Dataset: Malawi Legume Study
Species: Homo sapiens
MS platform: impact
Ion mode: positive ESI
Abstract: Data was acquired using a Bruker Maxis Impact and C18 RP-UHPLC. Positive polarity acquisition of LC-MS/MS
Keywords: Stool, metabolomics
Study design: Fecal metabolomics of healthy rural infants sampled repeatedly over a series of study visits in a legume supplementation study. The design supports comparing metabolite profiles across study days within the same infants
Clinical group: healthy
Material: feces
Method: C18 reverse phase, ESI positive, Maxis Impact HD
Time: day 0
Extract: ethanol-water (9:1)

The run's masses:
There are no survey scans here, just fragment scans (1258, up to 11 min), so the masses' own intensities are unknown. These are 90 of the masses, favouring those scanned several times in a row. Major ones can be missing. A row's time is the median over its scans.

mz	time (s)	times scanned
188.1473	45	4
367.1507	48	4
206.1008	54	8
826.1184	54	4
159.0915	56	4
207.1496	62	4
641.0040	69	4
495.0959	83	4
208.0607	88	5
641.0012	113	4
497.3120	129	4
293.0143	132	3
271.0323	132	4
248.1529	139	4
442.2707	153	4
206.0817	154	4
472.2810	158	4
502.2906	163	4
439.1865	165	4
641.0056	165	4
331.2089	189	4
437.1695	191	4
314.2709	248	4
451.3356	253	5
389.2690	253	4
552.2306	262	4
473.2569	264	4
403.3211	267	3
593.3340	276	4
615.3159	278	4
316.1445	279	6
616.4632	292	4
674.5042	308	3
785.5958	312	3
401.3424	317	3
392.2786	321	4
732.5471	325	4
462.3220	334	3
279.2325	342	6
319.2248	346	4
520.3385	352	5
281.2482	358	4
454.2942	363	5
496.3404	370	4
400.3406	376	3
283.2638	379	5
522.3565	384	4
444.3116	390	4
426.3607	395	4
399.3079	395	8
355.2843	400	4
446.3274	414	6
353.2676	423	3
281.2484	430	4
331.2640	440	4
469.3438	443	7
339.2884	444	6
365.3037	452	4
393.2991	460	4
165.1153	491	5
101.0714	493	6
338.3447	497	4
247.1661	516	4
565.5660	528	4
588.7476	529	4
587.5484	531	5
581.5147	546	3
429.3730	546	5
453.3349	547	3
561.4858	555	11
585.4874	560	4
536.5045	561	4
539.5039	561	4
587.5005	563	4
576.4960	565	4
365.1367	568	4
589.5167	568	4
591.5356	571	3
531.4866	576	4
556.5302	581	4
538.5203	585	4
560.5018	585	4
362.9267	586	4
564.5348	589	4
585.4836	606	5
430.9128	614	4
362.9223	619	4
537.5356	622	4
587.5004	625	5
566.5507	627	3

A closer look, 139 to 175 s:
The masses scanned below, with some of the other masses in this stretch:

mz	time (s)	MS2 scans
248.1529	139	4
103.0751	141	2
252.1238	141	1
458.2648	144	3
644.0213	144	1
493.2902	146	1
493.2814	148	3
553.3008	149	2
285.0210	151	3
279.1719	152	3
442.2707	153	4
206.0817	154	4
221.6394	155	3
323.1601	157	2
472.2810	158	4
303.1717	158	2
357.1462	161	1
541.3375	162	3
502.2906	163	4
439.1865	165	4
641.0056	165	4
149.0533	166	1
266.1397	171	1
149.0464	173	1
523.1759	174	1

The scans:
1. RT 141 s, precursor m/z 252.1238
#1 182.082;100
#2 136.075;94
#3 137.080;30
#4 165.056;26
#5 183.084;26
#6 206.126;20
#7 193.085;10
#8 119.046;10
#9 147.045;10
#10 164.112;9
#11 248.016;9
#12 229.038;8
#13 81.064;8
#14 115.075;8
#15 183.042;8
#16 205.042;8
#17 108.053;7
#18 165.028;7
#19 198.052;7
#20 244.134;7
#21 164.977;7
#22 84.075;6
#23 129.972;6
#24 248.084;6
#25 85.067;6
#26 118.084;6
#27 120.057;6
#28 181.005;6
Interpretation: Fragment formulas: 193.085 C11H13O3+, 182.082 C9H12NO3+, 165.056 C9H9O3+, 147.045 C9H7O2+, 136.075 C8H10NO+, 115.075 C6H11O2+. Likely formula C13H17NO4 ([M+H]+, ion C13H18NO4+). Class: Carboxylic acids and derivatives.
Structure candidates for C13H17NO4 [M+H]+, most likely first:
Tyr-C4:0, CCCC(=O)NC(Cc1ccc(O)cc1)C(=O)O (34%)
CC(C)C(=O)NC(Cc1ccc(O)cc1)C(=O)O (8%)
not listed (58%)

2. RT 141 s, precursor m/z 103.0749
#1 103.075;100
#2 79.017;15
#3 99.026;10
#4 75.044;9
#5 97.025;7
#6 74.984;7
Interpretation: Precursor loses C2H4 to 75.044. Composition C5H11O2+; not identified further. This scan alone may not settle the call.

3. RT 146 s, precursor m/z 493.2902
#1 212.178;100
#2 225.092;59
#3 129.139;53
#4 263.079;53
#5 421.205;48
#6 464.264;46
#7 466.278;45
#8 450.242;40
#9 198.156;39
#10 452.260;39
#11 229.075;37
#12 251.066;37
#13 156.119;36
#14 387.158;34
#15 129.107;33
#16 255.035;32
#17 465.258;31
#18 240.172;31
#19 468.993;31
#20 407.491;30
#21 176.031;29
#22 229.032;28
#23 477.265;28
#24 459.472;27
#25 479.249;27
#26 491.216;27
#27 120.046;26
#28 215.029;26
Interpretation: Precursor loses HCN to 466.278, C2H4 to 465.258. By mass alone: 129.139 C7H17N2+.

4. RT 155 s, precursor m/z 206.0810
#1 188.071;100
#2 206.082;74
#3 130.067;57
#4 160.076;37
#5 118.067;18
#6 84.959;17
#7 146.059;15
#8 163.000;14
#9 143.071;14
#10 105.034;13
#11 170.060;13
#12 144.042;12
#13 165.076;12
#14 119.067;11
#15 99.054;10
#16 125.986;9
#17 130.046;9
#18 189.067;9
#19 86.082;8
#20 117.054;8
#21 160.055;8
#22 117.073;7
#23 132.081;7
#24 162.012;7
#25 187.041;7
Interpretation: Precursor loses H2O to 188.071, 2 H2O to 170.060, CH2O2 to 160.076, C2H4O2 to 146.059. Composition C11H12NO3+; not identified further. This scan alone may not settle the call.

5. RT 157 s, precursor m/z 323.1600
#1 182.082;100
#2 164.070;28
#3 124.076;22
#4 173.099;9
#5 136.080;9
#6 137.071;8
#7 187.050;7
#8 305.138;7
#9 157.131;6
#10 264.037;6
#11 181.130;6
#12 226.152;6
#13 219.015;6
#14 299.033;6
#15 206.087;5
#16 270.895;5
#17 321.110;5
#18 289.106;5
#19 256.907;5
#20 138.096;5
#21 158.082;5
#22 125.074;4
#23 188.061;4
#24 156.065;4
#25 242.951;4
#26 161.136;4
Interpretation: Best ion formula, uncertain: C16H23N2O5+. This scan alone may not settle the call.

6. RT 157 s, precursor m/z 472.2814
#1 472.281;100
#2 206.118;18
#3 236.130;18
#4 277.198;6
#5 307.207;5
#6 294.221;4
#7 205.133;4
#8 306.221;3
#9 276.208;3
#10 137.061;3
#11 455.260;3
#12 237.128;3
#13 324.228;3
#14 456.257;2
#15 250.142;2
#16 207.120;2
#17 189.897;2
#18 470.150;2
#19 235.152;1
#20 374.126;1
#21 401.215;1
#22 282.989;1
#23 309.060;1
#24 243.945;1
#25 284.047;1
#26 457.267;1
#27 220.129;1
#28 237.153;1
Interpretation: Likely formula C26H37N3O5 ([M+H]+, ion C26H38N3O5+). This scan alone may not settle the call.

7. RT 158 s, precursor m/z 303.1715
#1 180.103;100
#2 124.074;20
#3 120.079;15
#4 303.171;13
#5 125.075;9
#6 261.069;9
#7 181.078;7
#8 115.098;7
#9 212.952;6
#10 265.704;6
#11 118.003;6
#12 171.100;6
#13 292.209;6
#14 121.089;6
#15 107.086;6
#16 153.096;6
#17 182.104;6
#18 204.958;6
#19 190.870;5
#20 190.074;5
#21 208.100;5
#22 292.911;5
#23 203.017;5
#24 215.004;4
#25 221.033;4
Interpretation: Peaks explained: 180.103 C10H14NO2+, 107.086 C8H11+. Likely formula C17H22N2O3 ([M+H]+, ion C17H23N2O3+).

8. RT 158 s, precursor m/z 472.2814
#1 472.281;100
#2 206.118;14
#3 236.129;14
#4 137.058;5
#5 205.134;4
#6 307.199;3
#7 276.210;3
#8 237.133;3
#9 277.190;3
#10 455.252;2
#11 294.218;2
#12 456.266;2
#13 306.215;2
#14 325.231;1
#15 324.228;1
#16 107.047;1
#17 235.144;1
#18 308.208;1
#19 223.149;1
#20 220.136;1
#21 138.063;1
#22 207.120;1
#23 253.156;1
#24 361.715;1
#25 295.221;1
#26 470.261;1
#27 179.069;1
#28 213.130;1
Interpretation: Peaks explained: 236.129 C13H18NO3+, 206.118 C12H16NO2+, 205.134 C12H17N2O+. Best ion formula, uncertain: C26H38N3O5+.
Structure candidates for C26H37N3O5 [M+H]+, most likely first:
COc1cc(CCC(=O)NCCCN(CCCCN)C(=O)CCc2ccc(O)cc2)ccc1O (in silico) (7%)
COc1cc(CCC(=O)NCCCCNCCCNC(=O)CCc2ccc(O)cc2)ccc1O (in silico) (3%)
not listed (90%)

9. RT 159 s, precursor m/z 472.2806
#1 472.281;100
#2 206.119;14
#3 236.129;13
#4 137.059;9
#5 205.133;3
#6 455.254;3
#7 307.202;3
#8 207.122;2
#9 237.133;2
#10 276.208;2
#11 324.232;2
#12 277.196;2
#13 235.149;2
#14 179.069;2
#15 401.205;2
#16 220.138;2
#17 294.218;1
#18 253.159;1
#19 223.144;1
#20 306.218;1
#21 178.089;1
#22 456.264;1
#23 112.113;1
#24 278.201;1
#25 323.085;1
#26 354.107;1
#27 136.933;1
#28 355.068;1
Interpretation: Precursor loses NH3 to 455.254. Peaks explained: 236.129 C13H18NO3+, 206.119 C12H16NO2+. Best ion formula, uncertain: C26H38N3O5+.
Structure candidates for C26H37N3O5 [M+H]+, most likely first:
COc1cc(CCC(=O)NCCCN(CCCCN)C(=O)CCc2ccc(O)cc2)ccc1O (in silico) (7%)
COc1cc(CCC(=O)NCCCCNCCCNC(=O)CCc2ccc(O)cc2)ccc1O (in silico) (3%)
not listed (90%)

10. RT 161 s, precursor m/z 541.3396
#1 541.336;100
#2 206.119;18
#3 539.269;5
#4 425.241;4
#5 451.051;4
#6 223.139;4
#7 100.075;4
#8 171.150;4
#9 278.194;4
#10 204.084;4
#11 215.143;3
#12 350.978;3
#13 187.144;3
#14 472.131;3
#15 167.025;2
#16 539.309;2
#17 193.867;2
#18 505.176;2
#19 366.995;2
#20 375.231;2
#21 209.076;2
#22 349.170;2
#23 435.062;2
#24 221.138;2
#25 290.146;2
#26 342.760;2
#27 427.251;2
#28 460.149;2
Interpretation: Best ion formula, uncertain: C30H45N4O5+. This scan alone may not settle the call.

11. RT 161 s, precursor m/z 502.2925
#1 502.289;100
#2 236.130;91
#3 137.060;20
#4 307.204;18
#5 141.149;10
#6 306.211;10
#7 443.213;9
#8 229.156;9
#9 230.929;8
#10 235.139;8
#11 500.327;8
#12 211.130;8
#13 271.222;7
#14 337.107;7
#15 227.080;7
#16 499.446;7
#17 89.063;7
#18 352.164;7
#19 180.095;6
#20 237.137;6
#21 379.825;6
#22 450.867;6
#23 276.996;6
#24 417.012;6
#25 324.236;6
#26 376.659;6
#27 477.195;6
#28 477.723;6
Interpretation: Best ion formula, uncertain: C27H40N3O6+. This scan alone may not settle the call.

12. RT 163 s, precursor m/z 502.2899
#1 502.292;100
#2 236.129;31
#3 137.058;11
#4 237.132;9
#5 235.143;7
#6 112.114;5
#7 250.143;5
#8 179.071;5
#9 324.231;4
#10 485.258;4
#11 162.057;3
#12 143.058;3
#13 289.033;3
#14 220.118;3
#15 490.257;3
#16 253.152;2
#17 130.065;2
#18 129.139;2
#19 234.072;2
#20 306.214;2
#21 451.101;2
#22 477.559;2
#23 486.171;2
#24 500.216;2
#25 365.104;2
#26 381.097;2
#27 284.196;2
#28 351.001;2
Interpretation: Best ion formula, uncertain: C27H40N3O6+. This scan alone may not settle the call.

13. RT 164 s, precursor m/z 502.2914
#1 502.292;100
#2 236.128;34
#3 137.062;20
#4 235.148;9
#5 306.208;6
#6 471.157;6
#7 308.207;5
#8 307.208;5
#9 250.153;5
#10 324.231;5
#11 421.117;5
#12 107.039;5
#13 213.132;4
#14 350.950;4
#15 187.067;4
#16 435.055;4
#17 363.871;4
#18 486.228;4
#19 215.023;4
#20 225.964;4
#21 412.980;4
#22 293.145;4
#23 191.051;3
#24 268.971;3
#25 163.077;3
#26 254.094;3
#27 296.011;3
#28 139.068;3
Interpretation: Best ion formula, uncertain: C27H40N3O6+. This scan alone may not settle the call.

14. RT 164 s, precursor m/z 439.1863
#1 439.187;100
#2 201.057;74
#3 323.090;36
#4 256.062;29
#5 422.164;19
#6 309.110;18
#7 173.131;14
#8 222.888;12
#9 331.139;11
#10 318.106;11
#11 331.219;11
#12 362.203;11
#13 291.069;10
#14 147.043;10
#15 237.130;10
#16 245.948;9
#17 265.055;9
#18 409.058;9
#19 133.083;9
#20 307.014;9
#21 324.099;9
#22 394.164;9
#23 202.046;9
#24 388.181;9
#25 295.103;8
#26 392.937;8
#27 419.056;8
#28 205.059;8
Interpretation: Precursor loses CH3NO to 394.164. Best ion formula, uncertain: C24H27N2O6+. This scan alone may not settle the call.

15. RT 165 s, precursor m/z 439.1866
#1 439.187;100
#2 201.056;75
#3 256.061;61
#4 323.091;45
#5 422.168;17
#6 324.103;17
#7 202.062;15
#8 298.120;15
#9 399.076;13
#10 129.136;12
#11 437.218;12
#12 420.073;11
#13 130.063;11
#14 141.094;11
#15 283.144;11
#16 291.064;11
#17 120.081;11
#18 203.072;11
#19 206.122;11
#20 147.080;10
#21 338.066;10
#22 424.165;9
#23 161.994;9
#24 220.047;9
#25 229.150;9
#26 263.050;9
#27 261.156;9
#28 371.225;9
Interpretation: Best ion formula, uncertain: C24H27N2O6+. This scan alone may not settle the call.

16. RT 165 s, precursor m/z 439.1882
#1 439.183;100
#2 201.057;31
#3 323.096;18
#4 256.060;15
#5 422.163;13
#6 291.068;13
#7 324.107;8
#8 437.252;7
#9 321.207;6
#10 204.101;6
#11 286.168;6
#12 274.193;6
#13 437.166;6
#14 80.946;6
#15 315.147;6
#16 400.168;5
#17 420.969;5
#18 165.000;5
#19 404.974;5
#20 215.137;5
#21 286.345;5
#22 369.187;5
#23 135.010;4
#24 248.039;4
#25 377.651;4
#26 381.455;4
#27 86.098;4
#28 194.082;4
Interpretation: Precursor loses NH3 to 422.163. By mass alone: 86.098 C5H12N+.

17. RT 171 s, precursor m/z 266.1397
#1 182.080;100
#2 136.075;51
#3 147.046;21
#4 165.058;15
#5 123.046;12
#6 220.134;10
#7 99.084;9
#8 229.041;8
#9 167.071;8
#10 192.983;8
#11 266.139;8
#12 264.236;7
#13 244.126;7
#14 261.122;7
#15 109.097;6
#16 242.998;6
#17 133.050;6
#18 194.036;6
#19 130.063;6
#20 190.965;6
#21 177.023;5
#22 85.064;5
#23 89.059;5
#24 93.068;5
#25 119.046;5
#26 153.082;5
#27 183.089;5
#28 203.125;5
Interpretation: Precursor loses CH2O2 to 220.134. Assigned product ions: 220.134 C13H18NO2+, 167.071 C9H11O3+, 133.050 C5H9O4+, 85.064 C5H9O+. Composition C14H20NO4+; not identified further.

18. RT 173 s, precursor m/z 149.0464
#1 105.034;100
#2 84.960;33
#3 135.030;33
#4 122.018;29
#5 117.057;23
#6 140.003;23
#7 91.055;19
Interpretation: Best ion formula, uncertain: C6H5N4O+. This scan alone may not settle the call.

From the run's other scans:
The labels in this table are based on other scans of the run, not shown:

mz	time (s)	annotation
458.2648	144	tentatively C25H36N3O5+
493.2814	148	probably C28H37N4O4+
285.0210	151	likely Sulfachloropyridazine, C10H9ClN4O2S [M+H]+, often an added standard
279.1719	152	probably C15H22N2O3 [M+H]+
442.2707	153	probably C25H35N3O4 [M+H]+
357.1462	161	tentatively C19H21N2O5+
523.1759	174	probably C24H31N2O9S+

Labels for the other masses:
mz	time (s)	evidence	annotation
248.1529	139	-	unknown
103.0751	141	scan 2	probably C5H11O2+
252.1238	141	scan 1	probably C13H17NO4 [M+H]+
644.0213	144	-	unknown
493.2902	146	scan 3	unknown
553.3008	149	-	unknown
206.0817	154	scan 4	probably C11H12NO3+
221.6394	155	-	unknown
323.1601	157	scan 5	tentatively C16H23N2O5+
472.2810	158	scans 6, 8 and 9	probably C26H37N3O5 [M+H]+
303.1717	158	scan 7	probably C17H22N2O3 [M+H]+
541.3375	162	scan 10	tentatively C30H45N4O5+
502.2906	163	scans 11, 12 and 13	tentatively C27H40N3O6+
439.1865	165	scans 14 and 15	tentatively C24H27N2O6+
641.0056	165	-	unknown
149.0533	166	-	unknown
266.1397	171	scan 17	probably C14H20NO4+
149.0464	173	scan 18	tentatively C6H5N4O+